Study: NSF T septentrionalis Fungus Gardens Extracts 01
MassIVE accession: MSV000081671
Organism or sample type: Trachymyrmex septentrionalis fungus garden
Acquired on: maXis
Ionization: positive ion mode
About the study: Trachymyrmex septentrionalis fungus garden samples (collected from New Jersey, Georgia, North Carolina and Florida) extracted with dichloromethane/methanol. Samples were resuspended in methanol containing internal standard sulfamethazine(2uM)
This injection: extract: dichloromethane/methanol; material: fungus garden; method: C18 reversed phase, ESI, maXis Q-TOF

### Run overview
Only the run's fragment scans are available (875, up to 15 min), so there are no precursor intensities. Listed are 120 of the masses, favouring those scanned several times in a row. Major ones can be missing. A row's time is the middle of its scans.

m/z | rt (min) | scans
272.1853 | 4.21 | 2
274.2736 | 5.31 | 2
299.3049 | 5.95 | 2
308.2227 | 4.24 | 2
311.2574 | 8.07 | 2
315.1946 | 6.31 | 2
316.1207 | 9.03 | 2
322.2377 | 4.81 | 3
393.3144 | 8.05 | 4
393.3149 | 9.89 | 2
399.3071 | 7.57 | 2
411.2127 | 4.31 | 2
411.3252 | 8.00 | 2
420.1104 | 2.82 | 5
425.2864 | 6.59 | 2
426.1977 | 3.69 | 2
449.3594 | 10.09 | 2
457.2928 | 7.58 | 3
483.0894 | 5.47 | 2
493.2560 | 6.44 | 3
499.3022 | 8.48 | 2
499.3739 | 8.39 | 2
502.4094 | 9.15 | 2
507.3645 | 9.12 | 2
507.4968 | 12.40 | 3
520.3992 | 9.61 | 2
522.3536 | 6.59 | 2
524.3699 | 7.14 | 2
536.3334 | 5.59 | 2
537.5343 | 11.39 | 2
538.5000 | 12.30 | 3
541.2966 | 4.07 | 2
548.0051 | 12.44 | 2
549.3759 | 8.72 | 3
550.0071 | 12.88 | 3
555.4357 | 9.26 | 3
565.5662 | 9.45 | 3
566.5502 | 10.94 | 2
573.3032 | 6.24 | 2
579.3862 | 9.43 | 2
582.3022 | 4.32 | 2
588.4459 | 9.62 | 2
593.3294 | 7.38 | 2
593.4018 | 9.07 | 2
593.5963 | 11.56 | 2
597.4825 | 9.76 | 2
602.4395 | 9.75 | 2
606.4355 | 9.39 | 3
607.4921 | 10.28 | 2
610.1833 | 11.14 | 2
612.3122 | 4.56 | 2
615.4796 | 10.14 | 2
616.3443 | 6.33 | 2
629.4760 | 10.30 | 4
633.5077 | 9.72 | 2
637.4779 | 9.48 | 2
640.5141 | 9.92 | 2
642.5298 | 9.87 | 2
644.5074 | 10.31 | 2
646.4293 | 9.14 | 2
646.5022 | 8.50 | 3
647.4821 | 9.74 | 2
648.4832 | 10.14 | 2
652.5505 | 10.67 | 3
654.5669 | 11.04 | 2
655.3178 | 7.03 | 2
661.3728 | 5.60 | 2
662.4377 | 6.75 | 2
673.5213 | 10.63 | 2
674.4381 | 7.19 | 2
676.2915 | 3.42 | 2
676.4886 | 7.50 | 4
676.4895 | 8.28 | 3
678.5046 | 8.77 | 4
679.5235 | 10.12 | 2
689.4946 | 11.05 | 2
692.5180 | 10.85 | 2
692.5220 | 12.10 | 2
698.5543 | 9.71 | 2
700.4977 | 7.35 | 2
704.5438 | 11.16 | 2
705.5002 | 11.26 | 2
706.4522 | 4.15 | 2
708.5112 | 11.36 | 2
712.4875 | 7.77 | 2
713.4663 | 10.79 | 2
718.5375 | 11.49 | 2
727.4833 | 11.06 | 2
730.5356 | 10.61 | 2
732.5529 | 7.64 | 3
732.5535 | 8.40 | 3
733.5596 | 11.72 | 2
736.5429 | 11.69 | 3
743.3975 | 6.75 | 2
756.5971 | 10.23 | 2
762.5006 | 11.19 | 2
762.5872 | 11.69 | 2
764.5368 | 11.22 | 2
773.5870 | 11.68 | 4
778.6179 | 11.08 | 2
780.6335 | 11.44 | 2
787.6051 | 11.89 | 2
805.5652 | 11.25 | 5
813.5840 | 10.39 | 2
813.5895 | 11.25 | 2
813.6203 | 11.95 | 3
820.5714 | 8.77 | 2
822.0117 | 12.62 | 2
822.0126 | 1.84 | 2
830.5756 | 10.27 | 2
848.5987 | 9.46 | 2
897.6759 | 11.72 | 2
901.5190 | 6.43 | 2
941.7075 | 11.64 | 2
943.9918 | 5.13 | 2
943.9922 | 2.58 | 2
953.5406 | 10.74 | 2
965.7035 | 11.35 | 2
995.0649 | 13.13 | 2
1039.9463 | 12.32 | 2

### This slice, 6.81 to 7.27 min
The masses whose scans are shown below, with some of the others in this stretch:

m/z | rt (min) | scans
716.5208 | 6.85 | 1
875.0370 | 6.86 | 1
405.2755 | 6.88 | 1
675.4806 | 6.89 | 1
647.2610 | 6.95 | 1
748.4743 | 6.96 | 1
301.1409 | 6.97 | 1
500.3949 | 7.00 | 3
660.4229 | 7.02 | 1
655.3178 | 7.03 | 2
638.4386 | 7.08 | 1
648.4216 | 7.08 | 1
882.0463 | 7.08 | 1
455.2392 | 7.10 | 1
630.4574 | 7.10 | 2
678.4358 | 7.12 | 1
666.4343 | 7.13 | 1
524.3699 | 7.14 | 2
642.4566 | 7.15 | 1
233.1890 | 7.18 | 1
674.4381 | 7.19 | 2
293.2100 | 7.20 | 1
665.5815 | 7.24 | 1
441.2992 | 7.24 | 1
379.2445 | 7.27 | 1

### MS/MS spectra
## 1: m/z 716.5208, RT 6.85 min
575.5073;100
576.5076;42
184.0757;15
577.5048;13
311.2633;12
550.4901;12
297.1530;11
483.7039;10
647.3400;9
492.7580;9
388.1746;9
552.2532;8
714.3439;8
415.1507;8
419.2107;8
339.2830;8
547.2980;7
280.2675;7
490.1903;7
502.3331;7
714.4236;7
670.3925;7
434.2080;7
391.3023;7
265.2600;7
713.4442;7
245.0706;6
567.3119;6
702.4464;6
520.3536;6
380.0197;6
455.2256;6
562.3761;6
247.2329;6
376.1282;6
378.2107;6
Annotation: The ion is C39H75NO8P+.

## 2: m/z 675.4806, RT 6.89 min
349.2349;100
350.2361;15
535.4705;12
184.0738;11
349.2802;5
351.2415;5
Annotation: Ion formula probably C38H68NaO8+. Confidence 0.64.

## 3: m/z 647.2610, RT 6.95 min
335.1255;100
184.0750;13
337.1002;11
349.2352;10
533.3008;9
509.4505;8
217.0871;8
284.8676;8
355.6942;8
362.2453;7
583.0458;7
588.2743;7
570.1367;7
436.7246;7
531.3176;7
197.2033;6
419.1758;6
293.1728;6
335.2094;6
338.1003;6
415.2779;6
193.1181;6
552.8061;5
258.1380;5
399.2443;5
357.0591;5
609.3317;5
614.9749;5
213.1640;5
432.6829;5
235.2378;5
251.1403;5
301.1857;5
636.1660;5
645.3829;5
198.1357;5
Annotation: Fragments: 335.1255 C19H20NaO4+, 293.1728 C15H26NaO4+. Ion formula probably C38H40NaO8+. Confidence 0.84.

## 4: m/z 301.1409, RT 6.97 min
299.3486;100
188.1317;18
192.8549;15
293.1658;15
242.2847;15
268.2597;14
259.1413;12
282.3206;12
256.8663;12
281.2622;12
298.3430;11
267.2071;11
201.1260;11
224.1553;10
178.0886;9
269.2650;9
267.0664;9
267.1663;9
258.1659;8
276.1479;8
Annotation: Ion formula probably C16H22NaO4+. A better scan would help confirm this. Some main peaks are unassigned, so the spectrum may be mixed.

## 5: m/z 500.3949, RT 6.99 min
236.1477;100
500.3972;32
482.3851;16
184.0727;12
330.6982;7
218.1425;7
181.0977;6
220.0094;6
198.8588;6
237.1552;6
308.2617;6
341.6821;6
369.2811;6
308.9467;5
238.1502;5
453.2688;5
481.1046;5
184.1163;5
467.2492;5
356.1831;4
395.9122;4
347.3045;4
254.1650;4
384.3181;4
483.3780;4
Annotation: Mass differences fit H2O to 482.3851. Ion C28H54NO6+, likely [M+H]+ of C28H53NO6; structure open.

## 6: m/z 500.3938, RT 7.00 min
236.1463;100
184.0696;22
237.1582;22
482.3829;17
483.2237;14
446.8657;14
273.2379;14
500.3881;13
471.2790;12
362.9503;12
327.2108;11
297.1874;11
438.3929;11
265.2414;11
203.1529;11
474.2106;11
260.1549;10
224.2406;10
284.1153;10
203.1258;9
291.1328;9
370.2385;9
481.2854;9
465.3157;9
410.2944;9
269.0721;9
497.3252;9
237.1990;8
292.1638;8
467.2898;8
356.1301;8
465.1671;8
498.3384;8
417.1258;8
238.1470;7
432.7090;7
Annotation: Mass differences fit H2O to 482.3829. Fragments: 482.3829 C28H52NO5+, 438.3929 C27H52NO3+. Ion formula probably C28H54NO6+. Some main peaks are unassigned, so the spectrum may be mixed.

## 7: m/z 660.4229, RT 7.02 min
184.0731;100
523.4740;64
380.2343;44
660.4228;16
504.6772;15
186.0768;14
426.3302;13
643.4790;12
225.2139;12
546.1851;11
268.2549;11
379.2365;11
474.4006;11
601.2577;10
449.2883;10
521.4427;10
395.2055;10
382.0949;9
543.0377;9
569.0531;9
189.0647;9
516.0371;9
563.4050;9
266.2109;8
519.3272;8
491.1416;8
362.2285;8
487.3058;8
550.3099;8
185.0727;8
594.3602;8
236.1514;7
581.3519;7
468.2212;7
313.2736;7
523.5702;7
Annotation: Fragment formulas: 523.4740 C33H63O4+, 449.2883 C26H41O6+, 380.2343 C21H35NO3P+, 184.0731 C5H15NO4P+. Ion formula probably C34H63NO9P+. Confidence 0.72. Likely class: Glycerophospholipids.

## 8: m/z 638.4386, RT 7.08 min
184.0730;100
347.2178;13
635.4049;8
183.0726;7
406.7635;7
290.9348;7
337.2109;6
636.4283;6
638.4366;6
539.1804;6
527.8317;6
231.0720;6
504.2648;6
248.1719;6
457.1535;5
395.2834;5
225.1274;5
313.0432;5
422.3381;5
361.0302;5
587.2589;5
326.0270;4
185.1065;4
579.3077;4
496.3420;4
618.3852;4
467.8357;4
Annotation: Peaks explained: 225.1274 C16H17O+, 184.0730 C5H15NO4P+. Tentatively the lipid PS O-26:0 (C32H64NO9P, [M+H]+). Confidence 0.58.

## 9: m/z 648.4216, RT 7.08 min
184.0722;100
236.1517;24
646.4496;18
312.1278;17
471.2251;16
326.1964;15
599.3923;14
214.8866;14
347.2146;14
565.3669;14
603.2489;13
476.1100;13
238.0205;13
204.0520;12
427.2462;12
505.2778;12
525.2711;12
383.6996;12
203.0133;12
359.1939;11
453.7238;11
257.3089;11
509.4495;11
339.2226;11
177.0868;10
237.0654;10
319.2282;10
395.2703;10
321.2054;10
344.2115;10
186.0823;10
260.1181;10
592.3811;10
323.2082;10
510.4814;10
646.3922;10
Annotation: Assigned ions: 565.3669 C32H54O6P+, 427.2462 C19H40O8P+, 395.2703 C23H40O3P+, 326.1964 C17H28NO5+, 321.2054 C19H29O4+, 184.0722 C5H15NO4P+. Tentatively the lipid PS 27:0 (C33H64NO10P, [M+H-H2O]+). Confidence 0.58.

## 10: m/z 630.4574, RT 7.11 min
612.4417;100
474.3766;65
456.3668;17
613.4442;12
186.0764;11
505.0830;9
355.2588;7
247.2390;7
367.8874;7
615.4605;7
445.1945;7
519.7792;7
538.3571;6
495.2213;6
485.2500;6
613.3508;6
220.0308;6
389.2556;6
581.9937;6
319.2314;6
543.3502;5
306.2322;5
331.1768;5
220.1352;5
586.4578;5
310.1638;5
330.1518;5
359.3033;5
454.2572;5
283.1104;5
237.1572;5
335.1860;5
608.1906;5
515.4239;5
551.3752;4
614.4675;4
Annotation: Ion formula probably C34H64NO9+.

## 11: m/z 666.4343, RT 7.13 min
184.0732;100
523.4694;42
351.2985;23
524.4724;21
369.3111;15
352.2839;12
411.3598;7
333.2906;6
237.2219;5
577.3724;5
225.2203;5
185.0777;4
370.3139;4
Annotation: Assigned ions: 352.2839 C21H38NO3+, 237.2219 C16H29O+, 225.2203 C15H29O+, 184.0732 C5H15NO4P+. Ion C33H65NO10P+, likely [M+H]+ of C33H64NO10P; structure open. Confidence 0.88. Likely class: Glycerophospholipids.

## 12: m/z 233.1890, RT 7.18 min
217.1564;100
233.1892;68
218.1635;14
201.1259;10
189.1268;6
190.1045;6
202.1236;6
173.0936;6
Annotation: The ion is C16H25O+. A better scan would help confirm this. Some main peaks are unassigned, so the spectrum may be mixed.

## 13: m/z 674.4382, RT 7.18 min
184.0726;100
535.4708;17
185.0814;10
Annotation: Fragment formulas: 535.4708 C34H63O4+, 185.0814 C9H13O4+, 184.0726 C5H15NO4P+. Likely the lipid PS 29:1 (C35H66NO10P, [M+H-H2O]+). Confidence 0.75.

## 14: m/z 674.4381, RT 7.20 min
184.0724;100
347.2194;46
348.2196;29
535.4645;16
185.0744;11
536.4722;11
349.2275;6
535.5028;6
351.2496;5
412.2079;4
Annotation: Fragment formulas: 412.2079 C17H35NO8P+, 184.0724 C5H15NO4P+. Likely the lipid PS 29:1 (C35H66NO10P, [M+H-H2O]+). Confidence 0.75.

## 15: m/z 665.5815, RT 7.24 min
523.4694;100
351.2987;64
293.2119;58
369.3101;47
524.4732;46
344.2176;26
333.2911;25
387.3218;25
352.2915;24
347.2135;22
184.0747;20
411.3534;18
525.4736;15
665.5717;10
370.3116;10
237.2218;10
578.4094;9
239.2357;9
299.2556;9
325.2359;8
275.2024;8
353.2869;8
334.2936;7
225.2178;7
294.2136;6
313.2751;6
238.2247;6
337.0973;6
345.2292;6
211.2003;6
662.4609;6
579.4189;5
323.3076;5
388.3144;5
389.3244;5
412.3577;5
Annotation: Assigned ions: 523.4694 C33H63O4+, 351.2987 C21H39N2O2+, 293.2119 C18H29O3+. Ion C40H77N2O5+, likely [M+H]+ of C40H76N2O5; structure open. Confidence 0.83. Likely class: Carboxylic acids and derivatives.
Structure candidates for C40H76N2O5 [M+H]+, most likely first:
- CCCCCCCCCCCCCC(CC(=O)NC(CCCN)C(=O)O)OC(=O)CCCCCCCCCC1CC1CCCCCC: 0.25
- CCCCCCCCCC=CCCCCCCCC(=O)OC(CCCCCCCC)CCCCCCC(=O)NC(CCCN)C(=O)O: 0.24
- not listed: 0.51

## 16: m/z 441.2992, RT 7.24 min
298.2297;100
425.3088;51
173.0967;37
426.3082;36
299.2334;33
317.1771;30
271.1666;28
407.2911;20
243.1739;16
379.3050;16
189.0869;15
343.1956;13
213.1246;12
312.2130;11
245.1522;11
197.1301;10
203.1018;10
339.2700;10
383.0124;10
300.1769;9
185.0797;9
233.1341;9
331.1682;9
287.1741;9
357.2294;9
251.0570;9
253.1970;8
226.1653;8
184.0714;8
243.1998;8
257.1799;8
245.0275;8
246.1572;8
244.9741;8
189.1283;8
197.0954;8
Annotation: Ion formula probably C28H41O4+.

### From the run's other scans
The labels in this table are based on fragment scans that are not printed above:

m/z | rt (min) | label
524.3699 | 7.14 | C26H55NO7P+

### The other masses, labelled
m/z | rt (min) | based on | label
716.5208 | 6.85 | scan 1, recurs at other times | probably C39H75NO8P+ (perhaps background, or a peak's tail)
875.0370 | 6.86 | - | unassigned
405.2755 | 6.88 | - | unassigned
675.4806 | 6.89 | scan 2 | tentatively C38H68NaO8+
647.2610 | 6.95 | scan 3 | tentatively C38H40NaO8+
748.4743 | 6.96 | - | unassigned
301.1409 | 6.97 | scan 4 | tentatively C16H22NaO4+ (the spectrum may be mixed)
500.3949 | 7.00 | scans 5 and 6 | probably C28H53NO6 [M+H]+
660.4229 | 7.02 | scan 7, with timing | tentatively C34H63NO9P+, though it may just be [M+Na]+ of the molecule that gives 638.4386 (tentatively PS O-26:0)
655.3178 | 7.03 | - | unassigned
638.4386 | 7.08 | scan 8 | tentatively PS O-26:0, C32H64NO9P [M+H]+
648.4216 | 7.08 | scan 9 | tentatively PS 27:0, C33H64NO10P [M+H-H2O]+
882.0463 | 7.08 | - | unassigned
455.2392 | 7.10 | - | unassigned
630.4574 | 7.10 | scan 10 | tentatively C34H64NO9+
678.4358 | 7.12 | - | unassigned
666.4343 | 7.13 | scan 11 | probably C33H64NO10P [M+H]+
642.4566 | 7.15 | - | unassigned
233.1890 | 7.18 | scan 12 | probably C16H25O+ (the spectrum may be mixed)
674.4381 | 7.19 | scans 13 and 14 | likely PS 29:1, C35H66NO10P [M+H-H2O]+
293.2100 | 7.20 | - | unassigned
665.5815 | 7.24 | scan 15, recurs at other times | probably C40H76N2O5 [M+H]+ (perhaps background, or a peak's tail)
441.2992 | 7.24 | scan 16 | tentatively C28H41O4+
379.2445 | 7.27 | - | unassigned